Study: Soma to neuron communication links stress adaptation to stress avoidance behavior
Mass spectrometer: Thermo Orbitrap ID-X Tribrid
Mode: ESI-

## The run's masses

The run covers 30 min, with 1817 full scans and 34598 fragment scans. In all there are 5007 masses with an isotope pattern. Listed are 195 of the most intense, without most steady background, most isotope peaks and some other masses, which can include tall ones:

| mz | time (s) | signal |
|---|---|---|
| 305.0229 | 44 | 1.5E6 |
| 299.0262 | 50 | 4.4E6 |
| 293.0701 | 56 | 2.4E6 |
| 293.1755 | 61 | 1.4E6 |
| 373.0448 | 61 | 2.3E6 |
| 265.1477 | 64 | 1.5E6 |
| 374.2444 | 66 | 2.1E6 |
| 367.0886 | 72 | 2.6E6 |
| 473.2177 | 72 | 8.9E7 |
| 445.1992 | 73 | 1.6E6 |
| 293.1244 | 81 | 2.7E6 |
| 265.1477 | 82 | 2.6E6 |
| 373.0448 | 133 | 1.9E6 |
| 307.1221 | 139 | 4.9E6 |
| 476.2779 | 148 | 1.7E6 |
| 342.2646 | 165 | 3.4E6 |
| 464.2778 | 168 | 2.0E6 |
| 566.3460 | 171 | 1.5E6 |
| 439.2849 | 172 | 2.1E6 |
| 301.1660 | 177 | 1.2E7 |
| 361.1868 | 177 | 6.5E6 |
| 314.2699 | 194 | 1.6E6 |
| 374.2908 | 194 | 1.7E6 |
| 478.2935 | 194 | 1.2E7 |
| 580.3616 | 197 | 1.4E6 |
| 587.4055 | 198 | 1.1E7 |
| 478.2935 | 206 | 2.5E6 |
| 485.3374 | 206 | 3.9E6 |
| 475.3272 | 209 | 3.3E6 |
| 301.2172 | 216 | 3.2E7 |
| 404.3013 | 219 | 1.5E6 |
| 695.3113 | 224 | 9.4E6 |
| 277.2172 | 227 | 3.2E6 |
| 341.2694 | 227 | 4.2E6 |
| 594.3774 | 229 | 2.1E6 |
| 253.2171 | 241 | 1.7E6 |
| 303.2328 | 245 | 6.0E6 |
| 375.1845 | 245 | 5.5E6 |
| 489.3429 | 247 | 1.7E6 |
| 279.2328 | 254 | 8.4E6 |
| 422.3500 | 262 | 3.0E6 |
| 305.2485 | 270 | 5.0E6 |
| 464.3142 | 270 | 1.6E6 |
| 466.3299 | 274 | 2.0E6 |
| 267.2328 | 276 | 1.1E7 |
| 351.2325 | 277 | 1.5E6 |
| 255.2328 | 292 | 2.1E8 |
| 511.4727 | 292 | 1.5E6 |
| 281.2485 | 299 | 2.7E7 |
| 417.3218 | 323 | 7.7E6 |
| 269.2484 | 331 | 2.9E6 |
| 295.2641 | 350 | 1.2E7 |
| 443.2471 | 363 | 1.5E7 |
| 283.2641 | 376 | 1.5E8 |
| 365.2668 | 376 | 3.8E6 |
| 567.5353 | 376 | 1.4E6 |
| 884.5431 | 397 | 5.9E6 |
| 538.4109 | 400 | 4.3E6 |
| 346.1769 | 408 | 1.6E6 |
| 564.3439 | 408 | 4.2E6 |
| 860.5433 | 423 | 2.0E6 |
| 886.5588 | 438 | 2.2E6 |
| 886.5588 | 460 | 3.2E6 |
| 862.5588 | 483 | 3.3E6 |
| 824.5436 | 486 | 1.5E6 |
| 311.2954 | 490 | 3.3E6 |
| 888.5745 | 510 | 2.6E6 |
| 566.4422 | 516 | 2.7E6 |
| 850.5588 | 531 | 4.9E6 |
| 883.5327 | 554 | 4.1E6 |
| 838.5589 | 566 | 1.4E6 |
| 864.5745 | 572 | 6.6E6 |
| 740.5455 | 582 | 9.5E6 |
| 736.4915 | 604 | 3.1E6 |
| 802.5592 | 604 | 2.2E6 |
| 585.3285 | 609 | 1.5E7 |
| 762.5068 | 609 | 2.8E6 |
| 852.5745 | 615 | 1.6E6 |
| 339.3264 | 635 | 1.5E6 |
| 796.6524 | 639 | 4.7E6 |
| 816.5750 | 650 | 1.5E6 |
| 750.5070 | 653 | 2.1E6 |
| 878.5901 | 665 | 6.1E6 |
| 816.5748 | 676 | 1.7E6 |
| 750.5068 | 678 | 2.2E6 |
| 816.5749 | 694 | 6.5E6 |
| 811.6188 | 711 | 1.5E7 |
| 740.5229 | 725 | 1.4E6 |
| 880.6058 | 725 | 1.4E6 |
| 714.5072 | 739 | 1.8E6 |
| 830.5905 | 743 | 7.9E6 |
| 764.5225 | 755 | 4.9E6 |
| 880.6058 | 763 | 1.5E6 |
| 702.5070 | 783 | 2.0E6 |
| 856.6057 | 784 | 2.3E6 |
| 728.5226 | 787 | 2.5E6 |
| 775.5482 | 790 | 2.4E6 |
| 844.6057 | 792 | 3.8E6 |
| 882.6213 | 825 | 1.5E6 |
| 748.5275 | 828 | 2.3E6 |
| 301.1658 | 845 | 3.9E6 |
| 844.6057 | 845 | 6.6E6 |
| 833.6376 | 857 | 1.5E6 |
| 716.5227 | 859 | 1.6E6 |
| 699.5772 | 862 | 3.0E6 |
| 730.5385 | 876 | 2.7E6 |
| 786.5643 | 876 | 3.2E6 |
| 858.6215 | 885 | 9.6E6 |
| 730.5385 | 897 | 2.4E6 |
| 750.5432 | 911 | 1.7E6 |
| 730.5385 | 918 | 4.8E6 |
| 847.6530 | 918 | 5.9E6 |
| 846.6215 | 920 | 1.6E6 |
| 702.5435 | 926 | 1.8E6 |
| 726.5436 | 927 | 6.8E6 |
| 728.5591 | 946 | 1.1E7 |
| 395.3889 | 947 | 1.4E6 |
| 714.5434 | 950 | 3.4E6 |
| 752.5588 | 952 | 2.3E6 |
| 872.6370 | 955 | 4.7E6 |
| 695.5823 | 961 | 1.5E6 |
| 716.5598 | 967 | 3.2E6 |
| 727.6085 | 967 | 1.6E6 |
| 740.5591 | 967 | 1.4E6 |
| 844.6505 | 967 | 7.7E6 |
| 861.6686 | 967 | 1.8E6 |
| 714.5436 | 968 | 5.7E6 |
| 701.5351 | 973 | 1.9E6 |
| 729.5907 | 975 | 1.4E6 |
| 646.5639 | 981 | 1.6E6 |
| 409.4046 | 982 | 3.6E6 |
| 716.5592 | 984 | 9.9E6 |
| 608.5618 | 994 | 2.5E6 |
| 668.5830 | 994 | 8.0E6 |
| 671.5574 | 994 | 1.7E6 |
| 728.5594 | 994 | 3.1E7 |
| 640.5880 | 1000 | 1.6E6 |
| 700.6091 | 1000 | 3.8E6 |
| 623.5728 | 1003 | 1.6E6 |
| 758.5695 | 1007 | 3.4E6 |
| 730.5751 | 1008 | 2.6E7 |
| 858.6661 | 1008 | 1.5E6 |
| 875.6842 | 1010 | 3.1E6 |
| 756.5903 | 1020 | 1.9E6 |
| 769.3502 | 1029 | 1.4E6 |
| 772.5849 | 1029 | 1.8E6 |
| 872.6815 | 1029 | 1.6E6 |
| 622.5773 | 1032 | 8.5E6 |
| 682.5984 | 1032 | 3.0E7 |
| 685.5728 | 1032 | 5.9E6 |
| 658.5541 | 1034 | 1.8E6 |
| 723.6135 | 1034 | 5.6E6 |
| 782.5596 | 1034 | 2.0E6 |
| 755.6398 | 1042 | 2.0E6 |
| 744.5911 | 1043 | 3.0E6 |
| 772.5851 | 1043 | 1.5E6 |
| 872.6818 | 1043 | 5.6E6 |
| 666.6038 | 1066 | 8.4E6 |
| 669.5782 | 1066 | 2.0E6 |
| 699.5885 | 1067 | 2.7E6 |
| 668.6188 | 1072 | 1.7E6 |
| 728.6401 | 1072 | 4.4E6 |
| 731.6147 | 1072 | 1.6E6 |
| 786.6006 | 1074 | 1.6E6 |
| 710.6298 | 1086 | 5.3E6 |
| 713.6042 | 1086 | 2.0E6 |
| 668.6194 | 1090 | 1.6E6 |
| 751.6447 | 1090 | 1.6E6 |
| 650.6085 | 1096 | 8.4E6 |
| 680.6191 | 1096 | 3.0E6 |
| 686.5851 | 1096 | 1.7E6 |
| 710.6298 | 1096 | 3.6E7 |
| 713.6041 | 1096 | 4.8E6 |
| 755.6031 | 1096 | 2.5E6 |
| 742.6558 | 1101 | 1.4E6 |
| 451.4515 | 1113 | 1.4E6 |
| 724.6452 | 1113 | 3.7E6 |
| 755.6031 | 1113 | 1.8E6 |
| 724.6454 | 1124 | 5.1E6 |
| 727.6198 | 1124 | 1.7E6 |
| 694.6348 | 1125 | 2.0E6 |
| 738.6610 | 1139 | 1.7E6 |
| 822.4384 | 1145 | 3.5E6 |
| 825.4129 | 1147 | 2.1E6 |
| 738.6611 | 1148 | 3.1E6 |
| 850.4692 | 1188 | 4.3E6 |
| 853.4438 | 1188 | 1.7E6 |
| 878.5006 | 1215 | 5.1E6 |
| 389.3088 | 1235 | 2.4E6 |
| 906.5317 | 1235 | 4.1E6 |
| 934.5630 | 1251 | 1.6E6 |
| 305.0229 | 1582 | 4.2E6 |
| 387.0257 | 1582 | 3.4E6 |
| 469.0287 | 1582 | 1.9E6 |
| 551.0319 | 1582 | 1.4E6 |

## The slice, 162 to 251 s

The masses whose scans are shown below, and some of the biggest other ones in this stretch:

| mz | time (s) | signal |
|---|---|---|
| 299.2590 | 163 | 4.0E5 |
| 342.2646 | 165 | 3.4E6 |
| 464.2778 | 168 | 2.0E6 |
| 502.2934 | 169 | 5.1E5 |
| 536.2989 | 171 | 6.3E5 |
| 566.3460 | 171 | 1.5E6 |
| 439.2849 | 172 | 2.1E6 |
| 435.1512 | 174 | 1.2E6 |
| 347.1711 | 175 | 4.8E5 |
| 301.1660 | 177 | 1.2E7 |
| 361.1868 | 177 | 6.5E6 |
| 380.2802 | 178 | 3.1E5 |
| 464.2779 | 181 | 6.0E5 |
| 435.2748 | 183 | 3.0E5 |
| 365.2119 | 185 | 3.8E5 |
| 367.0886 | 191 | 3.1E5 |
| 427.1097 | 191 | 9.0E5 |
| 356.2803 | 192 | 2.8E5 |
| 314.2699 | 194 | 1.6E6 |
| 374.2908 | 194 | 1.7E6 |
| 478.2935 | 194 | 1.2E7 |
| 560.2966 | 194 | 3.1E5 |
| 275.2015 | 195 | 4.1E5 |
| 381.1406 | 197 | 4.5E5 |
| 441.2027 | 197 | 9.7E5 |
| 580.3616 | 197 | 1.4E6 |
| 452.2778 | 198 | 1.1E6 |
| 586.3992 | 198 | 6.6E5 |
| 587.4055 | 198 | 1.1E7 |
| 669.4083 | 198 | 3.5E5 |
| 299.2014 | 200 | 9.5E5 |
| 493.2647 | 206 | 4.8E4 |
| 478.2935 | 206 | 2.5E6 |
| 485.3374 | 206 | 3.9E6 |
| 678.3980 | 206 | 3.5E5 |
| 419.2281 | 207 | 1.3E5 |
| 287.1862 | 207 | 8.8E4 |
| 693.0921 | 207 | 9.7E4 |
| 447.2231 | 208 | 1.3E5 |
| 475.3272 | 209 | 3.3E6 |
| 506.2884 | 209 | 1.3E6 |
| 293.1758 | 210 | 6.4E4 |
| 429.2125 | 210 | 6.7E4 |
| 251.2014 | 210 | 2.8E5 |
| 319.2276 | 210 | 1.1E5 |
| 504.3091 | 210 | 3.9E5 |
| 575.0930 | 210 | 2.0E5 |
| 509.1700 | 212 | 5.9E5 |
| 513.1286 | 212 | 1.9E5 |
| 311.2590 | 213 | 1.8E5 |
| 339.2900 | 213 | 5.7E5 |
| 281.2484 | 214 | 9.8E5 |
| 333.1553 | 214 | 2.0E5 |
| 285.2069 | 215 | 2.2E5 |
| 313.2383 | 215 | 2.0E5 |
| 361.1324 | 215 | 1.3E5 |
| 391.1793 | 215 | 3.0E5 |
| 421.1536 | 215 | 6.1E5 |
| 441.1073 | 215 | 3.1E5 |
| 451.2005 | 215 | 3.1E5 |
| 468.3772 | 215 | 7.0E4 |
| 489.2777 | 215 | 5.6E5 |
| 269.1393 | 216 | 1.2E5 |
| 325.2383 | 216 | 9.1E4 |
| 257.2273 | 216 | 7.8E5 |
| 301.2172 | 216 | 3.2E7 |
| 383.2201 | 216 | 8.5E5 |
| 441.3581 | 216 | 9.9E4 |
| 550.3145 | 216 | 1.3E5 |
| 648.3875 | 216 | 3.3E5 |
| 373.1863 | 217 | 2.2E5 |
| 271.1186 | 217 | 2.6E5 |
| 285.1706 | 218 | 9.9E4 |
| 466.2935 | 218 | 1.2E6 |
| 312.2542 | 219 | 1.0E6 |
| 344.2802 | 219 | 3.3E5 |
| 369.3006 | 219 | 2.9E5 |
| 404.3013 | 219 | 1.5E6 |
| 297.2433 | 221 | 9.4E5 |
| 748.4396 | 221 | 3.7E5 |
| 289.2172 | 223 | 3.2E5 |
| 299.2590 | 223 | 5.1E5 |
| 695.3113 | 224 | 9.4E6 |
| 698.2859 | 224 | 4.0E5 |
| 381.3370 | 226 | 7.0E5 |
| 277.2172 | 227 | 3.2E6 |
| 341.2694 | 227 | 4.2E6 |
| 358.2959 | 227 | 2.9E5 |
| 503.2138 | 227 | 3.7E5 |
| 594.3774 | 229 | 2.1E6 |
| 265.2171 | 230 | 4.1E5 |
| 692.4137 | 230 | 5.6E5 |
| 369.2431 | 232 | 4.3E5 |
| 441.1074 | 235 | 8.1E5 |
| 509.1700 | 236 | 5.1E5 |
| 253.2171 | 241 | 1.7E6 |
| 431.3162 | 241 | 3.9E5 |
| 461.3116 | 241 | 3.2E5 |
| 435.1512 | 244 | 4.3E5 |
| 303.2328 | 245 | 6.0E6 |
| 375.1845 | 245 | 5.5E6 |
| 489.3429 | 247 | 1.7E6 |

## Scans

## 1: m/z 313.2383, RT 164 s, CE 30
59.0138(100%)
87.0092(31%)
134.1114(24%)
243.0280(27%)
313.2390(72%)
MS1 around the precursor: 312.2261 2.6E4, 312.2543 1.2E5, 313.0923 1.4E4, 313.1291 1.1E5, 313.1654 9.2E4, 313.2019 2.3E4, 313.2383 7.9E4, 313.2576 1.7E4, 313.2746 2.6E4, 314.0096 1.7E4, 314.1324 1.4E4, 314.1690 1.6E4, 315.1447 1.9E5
Ion formula C18H33O4-; adduct and structure open.
Peak formulas, by exact mass: m/z 59.0138 C2H3O2-; m/z 87.0092 C3H3O3-; m/z 313.2390 precursor

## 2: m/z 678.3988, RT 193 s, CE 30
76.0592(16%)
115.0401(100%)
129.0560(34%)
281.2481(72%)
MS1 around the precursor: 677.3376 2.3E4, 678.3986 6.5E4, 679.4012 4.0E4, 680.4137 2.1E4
Tentative composition C33H61NO11P-. This scan alone may not settle the call.
Peak formulas, by exact mass: m/z 115.0401 C5H7O3-; m/z 129.0560 C6H9O3-; m/z 281.2481 C18H33O2-

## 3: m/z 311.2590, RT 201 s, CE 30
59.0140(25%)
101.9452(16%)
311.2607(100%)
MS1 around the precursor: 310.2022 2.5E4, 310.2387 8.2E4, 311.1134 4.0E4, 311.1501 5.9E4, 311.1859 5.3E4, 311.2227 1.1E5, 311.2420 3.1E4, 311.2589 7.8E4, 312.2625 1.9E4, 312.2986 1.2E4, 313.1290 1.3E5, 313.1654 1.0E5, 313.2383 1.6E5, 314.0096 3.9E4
Ion formula C19H35O3-; adduct and structure open. This scan alone may not settle the call. The spectrum may be mixed.
Peak formulas, by exact mass: m/z 59.0140 C2H3O2-; m/z 311.2607 precursor

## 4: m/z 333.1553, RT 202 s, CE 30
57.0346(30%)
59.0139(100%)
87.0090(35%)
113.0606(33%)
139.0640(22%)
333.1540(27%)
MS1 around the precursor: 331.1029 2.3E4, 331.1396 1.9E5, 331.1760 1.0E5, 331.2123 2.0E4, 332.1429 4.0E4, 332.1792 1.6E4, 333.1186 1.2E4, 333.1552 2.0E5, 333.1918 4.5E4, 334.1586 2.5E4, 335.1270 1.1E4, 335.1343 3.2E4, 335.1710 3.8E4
Tentative composition C15H25O8-.
Peak formulas, by exact mass: m/z 57.0346 C3H5O-; m/z 59.0139 C2H3O2-; m/z 87.0090 C3H3O3-; m/z 113.0606 C6H9O2-; m/z 333.1540 precursor

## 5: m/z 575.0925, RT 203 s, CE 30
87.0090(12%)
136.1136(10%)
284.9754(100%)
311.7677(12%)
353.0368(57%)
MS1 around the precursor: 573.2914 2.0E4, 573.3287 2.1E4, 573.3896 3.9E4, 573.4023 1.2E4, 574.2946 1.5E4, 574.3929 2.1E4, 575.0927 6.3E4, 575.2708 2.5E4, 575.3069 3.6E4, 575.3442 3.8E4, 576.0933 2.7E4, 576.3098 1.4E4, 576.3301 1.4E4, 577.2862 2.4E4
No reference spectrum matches. No confident formula. The spectrum may be mixed.

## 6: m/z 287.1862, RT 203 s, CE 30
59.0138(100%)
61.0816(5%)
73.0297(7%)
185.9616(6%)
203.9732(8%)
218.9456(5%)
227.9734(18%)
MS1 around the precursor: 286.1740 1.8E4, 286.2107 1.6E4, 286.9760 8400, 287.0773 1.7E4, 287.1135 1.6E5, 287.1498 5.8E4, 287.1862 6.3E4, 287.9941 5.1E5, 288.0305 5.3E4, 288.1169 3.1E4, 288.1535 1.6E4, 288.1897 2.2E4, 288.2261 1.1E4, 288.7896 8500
Tentative composition C15H27O5-. This scan alone may not settle the call. The spectrum may be mixed.
Peak formulas, by exact mass: m/z 59.0138 C2H3O2-; m/z 73.0297 C3H5O2-

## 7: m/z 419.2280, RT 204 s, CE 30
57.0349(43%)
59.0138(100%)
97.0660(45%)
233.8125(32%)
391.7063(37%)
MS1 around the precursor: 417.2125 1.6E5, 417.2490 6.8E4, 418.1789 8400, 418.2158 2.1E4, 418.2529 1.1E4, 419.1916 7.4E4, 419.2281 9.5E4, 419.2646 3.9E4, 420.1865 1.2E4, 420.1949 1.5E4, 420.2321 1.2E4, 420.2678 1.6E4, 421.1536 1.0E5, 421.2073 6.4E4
Tentative composition C20H35O9-. The spectrum may be mixed.
Peak formulas, by exact mass: m/z 57.0349 C3H5O-; m/z 59.0138 C2H3O2-; m/z 97.0660 C6H9O-

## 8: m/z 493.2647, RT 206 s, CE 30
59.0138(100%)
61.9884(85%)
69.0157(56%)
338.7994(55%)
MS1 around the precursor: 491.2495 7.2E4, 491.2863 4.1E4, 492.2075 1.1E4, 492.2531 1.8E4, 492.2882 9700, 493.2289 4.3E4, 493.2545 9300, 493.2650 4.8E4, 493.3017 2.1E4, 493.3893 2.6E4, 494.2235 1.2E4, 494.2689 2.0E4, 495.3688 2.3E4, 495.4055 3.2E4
Tentative composition C23H41O11-. Another ion of the same compound would help confirm this. Some main peaks are unassigned, so the spectrum may be mixed. The spectrum may be mixed.

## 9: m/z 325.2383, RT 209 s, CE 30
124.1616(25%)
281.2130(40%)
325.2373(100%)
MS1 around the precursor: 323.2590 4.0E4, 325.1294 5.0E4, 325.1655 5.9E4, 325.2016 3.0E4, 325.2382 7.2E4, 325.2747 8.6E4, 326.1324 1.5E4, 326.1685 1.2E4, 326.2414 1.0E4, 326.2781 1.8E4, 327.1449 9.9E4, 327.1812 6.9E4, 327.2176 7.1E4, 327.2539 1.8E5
Ion formula C19H33O4-; adduct and structure open. This scan alone may not settle the call. The spectrum may be mixed.
Peak formulas, by exact mass: m/z 281.2130 C17H29O3- loss of C2H4O; m/z 325.2373 precursor

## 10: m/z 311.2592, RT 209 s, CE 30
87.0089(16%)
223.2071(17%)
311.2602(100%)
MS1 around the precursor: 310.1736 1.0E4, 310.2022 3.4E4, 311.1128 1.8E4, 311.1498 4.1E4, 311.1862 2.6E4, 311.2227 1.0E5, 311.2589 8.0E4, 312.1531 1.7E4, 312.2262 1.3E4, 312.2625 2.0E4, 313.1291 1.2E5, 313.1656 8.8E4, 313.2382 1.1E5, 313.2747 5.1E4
Ion formula C19H35O3-; adduct and structure open. This scan alone may not settle the call. The spectrum may be mixed.
Peak formulas, by exact mass: m/z 87.0089 C3H3O3-; m/z 223.2071 C15H27O- loss of C4H8O2; m/z 311.2602 precursor

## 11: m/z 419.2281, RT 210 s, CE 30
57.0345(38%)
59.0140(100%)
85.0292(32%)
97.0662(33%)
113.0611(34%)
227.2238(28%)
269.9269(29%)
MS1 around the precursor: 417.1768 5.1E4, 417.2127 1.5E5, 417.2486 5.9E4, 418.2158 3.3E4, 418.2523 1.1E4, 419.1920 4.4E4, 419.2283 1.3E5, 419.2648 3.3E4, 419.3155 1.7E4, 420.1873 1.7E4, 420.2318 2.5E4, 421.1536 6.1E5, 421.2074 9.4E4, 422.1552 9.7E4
Ion formula C20H35O9-; adduct and structure open.
Peak formulas, by exact mass: m/z 57.0345 C3H5O-; m/z 59.0140 C2H3O2-; m/z 85.0292 C4H5O2-; m/z 97.0662 C6H9O-; m/z 113.0611 C6H9O2-

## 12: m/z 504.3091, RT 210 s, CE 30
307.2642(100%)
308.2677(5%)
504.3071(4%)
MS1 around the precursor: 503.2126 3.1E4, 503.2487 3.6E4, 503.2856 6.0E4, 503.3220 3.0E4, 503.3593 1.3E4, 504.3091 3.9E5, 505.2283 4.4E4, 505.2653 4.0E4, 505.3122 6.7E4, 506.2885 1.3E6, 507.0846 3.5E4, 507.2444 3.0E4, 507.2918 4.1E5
lysophosphatidylethanolamine; LPE 20:2; C25H48NO7P; [M-H]-.
Peak formulas, by exact mass: m/z 307.2642 C20H35O2-; m/z 504.3071 precursor

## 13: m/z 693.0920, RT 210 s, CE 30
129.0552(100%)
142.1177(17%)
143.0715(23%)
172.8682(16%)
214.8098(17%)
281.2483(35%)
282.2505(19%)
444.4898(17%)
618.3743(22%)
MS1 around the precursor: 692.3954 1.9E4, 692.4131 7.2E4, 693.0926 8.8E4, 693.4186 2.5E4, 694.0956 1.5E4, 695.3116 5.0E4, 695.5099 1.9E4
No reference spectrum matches. No confident formula. The spectrum may be mixed.

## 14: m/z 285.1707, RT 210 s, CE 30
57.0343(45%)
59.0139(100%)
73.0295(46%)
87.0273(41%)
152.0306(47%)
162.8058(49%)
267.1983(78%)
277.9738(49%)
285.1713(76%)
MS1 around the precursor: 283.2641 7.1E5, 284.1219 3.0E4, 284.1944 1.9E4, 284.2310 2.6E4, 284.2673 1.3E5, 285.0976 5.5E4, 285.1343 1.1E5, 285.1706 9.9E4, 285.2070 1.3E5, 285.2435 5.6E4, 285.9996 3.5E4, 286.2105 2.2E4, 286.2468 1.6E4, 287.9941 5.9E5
Tentative composition C15H25O5-. This scan alone may not settle the call. The spectrum may be mixed.

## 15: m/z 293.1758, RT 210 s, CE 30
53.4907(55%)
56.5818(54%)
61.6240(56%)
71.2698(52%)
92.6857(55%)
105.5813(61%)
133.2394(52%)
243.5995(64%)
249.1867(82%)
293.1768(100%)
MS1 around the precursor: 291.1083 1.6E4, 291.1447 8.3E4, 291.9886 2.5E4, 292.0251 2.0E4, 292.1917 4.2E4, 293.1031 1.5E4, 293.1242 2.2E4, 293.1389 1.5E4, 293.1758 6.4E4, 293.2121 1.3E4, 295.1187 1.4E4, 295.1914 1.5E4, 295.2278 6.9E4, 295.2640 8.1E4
Ion formula C17H25O4-; adduct and structure open. This scan alone may not settle the call. Some main peaks are unassigned, so the spectrum may be mixed. The spectrum may be mixed.

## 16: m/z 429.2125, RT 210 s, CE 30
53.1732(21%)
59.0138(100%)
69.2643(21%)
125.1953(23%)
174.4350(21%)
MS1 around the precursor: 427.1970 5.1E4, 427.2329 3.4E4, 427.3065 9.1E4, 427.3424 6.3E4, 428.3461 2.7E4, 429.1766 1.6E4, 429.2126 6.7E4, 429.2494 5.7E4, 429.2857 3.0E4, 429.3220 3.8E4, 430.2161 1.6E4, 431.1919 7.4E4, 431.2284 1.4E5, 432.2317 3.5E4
Tentative composition C21H33O9-. This scan alone may not settle the call. The spectrum may be mixed.
Peak formulas, by exact mass: m/z 59.0138 C2H3O2-

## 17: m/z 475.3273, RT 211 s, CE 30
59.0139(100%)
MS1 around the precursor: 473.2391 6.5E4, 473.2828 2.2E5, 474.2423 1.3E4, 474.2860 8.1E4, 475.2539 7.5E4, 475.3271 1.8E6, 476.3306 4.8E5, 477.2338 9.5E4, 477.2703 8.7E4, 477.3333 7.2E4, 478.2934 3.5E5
Tentative composition C25H47O8-. This scan alone may not settle the call.
Peak formulas, by exact mass: m/z 59.0139 C2H3O2-

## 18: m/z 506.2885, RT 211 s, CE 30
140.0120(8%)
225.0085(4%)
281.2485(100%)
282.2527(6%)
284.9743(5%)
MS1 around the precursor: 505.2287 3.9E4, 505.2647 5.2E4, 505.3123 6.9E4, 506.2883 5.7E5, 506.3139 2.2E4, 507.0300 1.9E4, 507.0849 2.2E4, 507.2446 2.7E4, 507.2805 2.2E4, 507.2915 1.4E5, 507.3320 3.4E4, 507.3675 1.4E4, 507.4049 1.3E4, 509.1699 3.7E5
Ion C24H45NO8P-, likely [M-H]- of C24H46NO8P; structure open. Class: Glycerophospholipids.
Peak formulas, by exact mass: m/z 140.0120 C2H7NO4P-; m/z 281.2485 C18H33O2-
Possible structures for C24H46NO8P [M-H]- (probability): 15% CCCCCCCCC=CCCCCCCCC(=O)OCC(COP(=O)(O)OCCN)OC=O (in silico); 8% CCCCCCCCC=CCCCCCCCC(=O)OC(COC=O)COP(=O)(O)OCCN (in silico); 77% none of these

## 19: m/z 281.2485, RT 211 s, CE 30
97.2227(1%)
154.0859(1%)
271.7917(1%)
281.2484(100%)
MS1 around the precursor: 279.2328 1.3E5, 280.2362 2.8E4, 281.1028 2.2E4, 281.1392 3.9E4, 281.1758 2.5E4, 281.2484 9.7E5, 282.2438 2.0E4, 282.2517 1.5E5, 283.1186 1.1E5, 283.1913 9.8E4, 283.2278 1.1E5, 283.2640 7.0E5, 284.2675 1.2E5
Tentative composition C18H33O2-. This scan alone may not settle the call.

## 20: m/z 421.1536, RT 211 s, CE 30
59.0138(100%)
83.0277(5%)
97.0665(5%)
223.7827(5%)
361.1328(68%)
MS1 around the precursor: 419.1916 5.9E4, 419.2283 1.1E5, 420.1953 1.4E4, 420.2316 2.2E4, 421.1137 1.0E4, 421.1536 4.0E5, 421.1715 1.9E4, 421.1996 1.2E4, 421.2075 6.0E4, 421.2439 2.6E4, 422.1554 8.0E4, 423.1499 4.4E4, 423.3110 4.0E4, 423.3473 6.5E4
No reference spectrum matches. Candidate ion formulas, none certain: C18H29O9S-, score 0.11. Mass differences fit C2H4O2 to 361.1328.

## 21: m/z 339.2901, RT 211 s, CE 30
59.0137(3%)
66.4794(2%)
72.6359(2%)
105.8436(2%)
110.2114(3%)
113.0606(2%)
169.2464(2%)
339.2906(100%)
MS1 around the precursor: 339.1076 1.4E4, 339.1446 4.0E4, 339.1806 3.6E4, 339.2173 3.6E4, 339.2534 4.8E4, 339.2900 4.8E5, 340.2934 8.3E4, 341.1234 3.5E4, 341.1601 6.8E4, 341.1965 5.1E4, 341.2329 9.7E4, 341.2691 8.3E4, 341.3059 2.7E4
Tentative composition C21H39O3-. This scan alone may not settle the call.

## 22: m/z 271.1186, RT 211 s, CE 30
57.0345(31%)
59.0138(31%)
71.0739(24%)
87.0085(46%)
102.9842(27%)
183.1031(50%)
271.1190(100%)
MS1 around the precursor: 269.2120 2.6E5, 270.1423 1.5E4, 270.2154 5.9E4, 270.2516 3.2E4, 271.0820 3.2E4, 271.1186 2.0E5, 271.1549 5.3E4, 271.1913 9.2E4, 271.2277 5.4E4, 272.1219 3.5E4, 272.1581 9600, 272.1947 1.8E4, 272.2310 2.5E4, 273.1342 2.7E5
Ion formula C13H19O6-; adduct and structure open.
Peak formulas, by exact mass: m/z 57.0345 C3H5O-; m/z 59.0138 C2H3O2-; m/z 87.0085 C3H3O3-; m/z 183.1031 C10H15O3- loss of C3H4O3; m/z 271.1190 precursor

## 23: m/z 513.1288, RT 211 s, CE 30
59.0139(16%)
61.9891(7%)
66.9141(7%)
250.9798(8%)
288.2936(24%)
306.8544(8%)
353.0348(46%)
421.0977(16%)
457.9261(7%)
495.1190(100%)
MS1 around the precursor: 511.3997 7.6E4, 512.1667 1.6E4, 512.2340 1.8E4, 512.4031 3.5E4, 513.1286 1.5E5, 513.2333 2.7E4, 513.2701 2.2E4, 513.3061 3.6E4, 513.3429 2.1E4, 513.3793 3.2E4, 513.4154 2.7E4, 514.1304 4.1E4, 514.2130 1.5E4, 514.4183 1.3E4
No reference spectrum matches. No confident formula. Mass differences fit H2O to 495.1190. The spectrum may be mixed.

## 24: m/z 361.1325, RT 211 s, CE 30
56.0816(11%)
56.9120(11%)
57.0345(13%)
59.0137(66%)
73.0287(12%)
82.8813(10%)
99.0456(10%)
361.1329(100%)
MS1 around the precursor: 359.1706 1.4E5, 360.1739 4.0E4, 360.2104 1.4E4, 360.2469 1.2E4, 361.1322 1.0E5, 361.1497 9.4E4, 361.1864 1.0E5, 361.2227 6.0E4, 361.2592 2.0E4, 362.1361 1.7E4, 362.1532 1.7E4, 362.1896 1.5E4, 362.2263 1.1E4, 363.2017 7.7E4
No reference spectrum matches. Candidate ion formulas, none certain: C16H25O7S-, score 0.52. The first would be C16H26O7S as [M-H]-. Assuming C16H25O7S-: fragment formulas: 99.0456 C5H7O2-, 73.0287 C3H5O2-, 59.0137 C2H3O2-, 57.0345 C3H5O-. The spectrum may be mixed.

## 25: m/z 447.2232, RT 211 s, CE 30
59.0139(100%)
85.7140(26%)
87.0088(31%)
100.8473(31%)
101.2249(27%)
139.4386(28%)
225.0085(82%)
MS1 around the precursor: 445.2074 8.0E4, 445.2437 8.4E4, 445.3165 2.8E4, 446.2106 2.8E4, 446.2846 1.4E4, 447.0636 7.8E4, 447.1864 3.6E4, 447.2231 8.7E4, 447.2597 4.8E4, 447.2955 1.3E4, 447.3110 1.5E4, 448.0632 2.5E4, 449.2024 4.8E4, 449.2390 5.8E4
Tentative composition C21H35O10-. Some main peaks are unassigned, so the spectrum may be mixed. The spectrum may be mixed.

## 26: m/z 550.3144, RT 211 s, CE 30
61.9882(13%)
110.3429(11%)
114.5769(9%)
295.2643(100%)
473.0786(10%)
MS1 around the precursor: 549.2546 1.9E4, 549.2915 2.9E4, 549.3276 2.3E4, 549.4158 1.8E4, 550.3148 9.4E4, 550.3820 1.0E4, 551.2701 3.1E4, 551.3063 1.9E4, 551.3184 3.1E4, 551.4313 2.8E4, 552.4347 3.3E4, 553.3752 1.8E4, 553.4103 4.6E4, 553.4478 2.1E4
Tentative composition C26H49NO9P-. Another ion of the same compound would help confirm this.
Peak formulas, by exact mass: m/z 295.2643 C19H35O2-

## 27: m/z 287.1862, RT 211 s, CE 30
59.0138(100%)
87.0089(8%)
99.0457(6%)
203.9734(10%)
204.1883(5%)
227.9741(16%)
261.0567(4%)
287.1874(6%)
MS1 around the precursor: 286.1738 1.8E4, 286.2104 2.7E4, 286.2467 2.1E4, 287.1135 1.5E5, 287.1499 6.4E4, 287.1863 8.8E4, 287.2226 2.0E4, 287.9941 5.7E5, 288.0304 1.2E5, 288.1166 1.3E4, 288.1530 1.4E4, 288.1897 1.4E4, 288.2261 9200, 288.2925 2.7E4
Tentative composition C15H27O5-. Another ion of the same compound would help confirm this. The spectrum may be mixed.
Peak formulas, by exact mass: m/z 59.0138 C2H3O2-; m/z 87.0089 C3H3O3-; m/z 99.0457 C5H7O2-; m/z 287.1874 precursor

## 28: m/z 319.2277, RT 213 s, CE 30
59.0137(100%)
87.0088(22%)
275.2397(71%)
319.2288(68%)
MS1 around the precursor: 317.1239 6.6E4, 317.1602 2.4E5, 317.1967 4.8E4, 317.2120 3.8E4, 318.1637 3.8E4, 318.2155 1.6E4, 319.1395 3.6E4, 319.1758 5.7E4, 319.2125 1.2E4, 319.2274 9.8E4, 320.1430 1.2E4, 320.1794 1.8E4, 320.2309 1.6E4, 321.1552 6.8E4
Ion C20H31O3-, likely [M-H]- of C20H32O3; structure open.
Peak formulas, by exact mass: m/z 59.0137 C2H3O2-; m/z 87.0088 C3H3O3-; m/z 319.2288 precursor

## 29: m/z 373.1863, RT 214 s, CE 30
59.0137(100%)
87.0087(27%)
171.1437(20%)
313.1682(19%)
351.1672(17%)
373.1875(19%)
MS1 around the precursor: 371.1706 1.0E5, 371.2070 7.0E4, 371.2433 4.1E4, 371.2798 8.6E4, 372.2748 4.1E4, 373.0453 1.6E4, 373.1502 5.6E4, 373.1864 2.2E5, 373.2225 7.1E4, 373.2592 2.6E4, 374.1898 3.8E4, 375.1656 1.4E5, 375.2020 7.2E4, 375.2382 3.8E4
Ion formula C18H29O8-; adduct and structure open.
Peak formulas, by exact mass: m/z 59.0137 C2H3O2-; m/z 87.0087 C3H3O3-; m/z 373.1875 precursor

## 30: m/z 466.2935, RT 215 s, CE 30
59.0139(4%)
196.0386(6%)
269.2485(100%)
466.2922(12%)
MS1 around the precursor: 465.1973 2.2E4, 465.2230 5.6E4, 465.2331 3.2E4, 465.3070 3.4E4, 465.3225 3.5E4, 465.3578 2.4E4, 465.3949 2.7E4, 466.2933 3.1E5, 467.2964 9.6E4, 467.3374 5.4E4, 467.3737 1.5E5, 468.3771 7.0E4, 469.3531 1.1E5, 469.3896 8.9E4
LPE 17:0, C22H46NO7P, [M-H]-; lysophosphatidylethanolamine by its class-specific fragments.
Peak formulas, by exact mass: m/z 59.0139 C2H3O2-; m/z 196.0386 C5H11NO5P-; m/z 269.2485 C17H33O2-; m/z 466.2922 precursor

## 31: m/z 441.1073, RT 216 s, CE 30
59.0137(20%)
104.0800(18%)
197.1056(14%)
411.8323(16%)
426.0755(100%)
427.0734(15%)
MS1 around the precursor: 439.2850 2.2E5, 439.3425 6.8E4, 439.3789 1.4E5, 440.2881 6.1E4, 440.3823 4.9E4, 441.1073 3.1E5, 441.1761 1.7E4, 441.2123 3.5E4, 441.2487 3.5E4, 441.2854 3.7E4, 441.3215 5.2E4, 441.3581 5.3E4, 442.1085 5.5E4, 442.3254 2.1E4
Tentative composition C20H18ClN6O4-. This scan alone may not settle the call. Some main peaks are unassigned, so the spectrum may be mixed.

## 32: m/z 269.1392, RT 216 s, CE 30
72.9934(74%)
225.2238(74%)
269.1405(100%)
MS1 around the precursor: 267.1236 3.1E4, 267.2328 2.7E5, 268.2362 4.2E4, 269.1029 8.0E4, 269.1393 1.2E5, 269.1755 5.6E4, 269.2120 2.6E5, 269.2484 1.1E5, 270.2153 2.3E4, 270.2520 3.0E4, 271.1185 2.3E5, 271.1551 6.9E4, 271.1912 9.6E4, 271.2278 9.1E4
Tentative composition C14H21O5-. This scan alone may not settle the call. The spectrum may be mixed.
Peak formulas, by exact mass: m/z 72.9934 C2HO3-; m/z 269.1405 precursor

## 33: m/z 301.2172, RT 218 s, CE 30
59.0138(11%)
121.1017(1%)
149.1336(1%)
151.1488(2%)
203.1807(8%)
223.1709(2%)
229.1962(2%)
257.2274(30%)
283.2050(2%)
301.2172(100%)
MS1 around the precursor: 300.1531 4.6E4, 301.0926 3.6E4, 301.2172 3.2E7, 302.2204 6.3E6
Lipid FA 20:5 (C20H30O2, [M-H]-); chains and positions are not fixed.
Peak formulas, by exact mass: m/z 59.0138 C2H3O2-; m/z 121.1017 C9H13-; m/z 149.1336 C11H17-; m/z 151.1488 C11H19-; m/z 203.1807 C15H23- loss of C5H6O2; m/z 223.1709 C14H23O2- loss of C6H6; m/z 229.1962 C17H25- loss of C3H4O2; m/z 257.2274 C19H29- loss of CO2; m/z 301.2172 precursor

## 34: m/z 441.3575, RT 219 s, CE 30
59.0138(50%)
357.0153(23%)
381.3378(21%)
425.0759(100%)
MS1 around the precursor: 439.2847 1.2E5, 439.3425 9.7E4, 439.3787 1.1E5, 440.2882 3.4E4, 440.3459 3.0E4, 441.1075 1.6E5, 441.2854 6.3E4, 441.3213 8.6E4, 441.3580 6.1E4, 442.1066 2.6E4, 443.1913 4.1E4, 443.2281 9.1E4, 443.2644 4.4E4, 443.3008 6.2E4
Tentative composition C26H49O5-. Another ion of the same compound would help confirm this. Some main peaks are unassigned, so the spectrum may be mixed. The spectrum may be mixed.

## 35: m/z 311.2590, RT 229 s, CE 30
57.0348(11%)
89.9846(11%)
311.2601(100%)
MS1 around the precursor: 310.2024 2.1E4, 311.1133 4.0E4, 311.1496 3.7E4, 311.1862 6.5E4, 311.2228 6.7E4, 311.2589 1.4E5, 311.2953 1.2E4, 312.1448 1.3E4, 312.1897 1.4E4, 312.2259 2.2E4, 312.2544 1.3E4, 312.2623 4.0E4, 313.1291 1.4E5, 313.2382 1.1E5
Tentative composition C19H35O3-. This scan alone may not settle the call. The spectrum may be mixed.

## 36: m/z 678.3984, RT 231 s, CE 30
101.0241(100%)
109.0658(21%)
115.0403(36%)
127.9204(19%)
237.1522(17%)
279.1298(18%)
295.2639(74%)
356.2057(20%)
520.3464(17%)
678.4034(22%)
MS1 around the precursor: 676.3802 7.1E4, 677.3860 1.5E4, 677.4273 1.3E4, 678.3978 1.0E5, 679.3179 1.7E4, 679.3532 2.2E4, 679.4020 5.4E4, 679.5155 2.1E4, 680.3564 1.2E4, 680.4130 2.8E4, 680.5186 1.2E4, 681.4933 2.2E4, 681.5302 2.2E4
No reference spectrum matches. No confident formula.

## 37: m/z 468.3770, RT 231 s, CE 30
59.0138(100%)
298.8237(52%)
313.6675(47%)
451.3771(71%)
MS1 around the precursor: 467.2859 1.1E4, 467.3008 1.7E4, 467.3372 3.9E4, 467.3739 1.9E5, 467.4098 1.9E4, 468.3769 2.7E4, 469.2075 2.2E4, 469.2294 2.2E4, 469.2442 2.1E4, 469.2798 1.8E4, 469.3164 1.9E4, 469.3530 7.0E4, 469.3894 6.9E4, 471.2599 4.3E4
Tentative composition C28H51O5-. The selected precursor is its M+1 isotope peak.

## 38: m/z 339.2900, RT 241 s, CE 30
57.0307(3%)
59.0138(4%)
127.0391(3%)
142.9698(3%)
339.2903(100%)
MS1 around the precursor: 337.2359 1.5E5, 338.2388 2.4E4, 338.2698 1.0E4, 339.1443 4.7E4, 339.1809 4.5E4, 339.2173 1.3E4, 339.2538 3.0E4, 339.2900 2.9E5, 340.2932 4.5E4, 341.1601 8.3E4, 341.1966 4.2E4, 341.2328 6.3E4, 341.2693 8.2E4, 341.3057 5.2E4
Tentative composition C21H39O3-.
Peak formulas, by exact mass: m/z 59.0138 C2H3O2-; m/z 127.0391 C6H7O3-; m/z 339.2903 precursor

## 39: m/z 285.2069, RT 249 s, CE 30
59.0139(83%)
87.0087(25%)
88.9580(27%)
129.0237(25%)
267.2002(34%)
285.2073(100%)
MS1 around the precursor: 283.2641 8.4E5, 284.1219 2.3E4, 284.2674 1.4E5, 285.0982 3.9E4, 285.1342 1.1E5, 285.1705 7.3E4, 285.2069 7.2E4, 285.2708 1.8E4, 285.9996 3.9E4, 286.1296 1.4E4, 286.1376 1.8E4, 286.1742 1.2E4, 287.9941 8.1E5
Ion formula C16H29O4-; adduct and structure open.
Peak formulas, by exact mass: m/z 59.0139 C2H3O2-; m/z 87.0087 C3H3O3-; m/z 285.2073 precursor

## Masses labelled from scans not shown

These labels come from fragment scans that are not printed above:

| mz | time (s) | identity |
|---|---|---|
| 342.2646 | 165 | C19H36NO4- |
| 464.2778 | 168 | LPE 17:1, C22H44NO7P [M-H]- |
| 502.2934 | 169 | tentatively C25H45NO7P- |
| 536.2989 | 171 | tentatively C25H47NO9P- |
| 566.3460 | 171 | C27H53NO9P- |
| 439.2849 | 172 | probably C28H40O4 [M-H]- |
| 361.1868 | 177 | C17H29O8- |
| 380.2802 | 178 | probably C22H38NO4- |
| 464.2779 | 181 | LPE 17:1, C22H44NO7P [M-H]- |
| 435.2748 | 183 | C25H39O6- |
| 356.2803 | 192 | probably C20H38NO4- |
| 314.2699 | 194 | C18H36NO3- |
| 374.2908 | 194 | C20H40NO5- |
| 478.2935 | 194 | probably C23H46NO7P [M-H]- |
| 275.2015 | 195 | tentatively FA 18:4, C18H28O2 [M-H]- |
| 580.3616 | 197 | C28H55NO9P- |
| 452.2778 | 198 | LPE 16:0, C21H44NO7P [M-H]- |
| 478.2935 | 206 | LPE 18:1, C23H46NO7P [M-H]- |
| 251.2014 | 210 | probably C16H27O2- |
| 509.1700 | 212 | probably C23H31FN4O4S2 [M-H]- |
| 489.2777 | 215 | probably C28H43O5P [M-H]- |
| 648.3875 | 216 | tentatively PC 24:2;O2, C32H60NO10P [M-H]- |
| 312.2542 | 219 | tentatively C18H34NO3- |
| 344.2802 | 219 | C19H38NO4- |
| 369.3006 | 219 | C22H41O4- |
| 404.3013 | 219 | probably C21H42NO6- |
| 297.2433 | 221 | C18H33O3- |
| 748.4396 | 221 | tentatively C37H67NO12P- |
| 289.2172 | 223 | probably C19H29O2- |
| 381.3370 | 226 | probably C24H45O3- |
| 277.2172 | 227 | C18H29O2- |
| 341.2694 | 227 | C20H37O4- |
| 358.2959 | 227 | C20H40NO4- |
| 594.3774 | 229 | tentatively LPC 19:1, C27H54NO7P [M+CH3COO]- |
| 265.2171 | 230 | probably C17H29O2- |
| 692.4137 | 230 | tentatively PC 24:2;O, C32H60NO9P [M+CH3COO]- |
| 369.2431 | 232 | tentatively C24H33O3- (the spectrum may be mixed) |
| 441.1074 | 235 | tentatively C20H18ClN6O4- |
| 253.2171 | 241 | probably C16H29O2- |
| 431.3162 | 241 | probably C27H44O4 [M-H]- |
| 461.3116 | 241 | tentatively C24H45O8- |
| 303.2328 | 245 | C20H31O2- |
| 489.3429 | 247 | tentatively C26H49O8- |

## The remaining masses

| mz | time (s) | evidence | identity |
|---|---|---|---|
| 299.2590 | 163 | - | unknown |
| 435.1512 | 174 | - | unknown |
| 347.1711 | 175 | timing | probably [M+HCOO]- of the molecule that gives 361.1868 (C15H26O6) |
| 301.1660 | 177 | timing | probably [M-H]- of the molecule that gives 361.1868 (C15H26O6) |
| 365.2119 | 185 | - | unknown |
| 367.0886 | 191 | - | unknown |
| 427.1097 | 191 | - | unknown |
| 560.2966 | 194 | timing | probably [M-H+CH3COONa]- of the molecule that gives 478.2935 (C23H46NO7P) |
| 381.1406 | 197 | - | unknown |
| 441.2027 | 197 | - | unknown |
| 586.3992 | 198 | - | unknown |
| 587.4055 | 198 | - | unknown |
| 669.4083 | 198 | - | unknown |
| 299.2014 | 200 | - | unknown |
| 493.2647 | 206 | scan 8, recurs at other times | tentatively C23H41O11- (the spectrum may be mixed) (perhaps background, or a peak's tail) |
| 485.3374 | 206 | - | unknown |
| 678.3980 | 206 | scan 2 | tentatively C33H61NO11P- |
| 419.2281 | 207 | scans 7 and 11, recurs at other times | tentatively C20H35O9- (the spectrum may be mixed) (perhaps background, or a peak's tail) |
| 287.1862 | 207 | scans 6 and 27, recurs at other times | tentatively C15H27O5- (the spectrum may be mixed) (perhaps background, or a peak's tail) |
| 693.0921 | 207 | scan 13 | unknown |
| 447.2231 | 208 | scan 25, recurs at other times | tentatively C21H35O10- (the spectrum may be mixed) (perhaps background, or a peak's tail) |
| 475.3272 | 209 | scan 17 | tentatively C25H47O8- |
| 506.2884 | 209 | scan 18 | probably C24H46NO8P [M-H]- |
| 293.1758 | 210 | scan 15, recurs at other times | probably C17H25O4- (the spectrum may be mixed) (perhaps background, or a peak's tail) |
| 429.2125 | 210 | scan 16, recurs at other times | tentatively C21H33O9- (the spectrum may be mixed) (perhaps background, or a peak's tail) |
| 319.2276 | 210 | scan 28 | probably C20H32O3 [M-H]- |
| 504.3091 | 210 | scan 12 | LPE 20:2, C25H48NO7P [M-H]- |
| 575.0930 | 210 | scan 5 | unknown |
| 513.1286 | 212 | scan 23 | unknown |
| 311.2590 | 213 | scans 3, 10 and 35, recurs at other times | probably C19H35O3- (the spectrum may be mixed) (perhaps background, or a peak's tail) |
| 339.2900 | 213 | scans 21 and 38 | tentatively C21H39O3- |
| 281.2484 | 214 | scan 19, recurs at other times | tentatively C18H33O2- (perhaps background, or a peak's tail) |
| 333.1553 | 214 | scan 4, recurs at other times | tentatively C15H25O8- (perhaps background, or a peak's tail) |
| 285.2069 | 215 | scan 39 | C16H29O4- |
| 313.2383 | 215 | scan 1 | C18H33O4- |
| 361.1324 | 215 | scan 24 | unknown |
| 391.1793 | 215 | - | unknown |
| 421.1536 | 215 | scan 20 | unknown |
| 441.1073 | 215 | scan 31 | tentatively C20H18ClN6O4- (the spectrum may be mixed) |
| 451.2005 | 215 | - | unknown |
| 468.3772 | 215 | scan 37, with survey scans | probably an isotope peak of 467.3738 |
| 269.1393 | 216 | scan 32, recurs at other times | tentatively C14H21O5- (the spectrum may be mixed) (perhaps background, or a peak's tail) |
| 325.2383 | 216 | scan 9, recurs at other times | probably C19H33O4- (the spectrum may be mixed) (perhaps background, or a peak's tail) |
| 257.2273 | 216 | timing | probably an in-source fragment of the molecule that gives 301.2172 (FA 20:5) |
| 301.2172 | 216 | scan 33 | FA 20:5, C20H30O2 [M-H]- |
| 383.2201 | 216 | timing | probably [M-H+CH3COONa]- of the molecule that gives 301.2172 (FA 20:5) |
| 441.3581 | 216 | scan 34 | tentatively C26H49O5- (the spectrum may be mixed) |
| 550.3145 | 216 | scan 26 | tentatively C26H49NO9P- |
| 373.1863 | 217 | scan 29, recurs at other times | C18H29O8- (perhaps background, or a peak's tail) |
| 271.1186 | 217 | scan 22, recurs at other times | C13H19O6- (perhaps background, or a peak's tail) |
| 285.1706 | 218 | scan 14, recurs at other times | tentatively C15H25O5- (the spectrum may be mixed) (perhaps background, or a peak's tail) |
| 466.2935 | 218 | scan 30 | LPE 17:0, C22H46NO7P [M-H]- |
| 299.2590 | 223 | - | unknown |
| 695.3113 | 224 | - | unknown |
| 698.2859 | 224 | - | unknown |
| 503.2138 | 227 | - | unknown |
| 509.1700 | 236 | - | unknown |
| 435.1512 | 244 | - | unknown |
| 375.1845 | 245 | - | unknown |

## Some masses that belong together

- At 177 s, 3 masses probably come from one molecule, C15H26O6: 361.1868 [M+CH3COO]-, 301.1660 [M-H]- and 347.1711 [M+HCOO]-.
- At 194 s, 2 masses probably come from one molecule, C23H46NO7P: 478.2935 [M-H]- and 560.2966 [M-H+CH3COONa]-.
- At 216 s, 3 masses probably come from one molecule, FA 20:5 (C20H30O2): 301.2172 [M-H]-, 383.2201 [M-H+CH3COONa]- and 257.2273 fragment.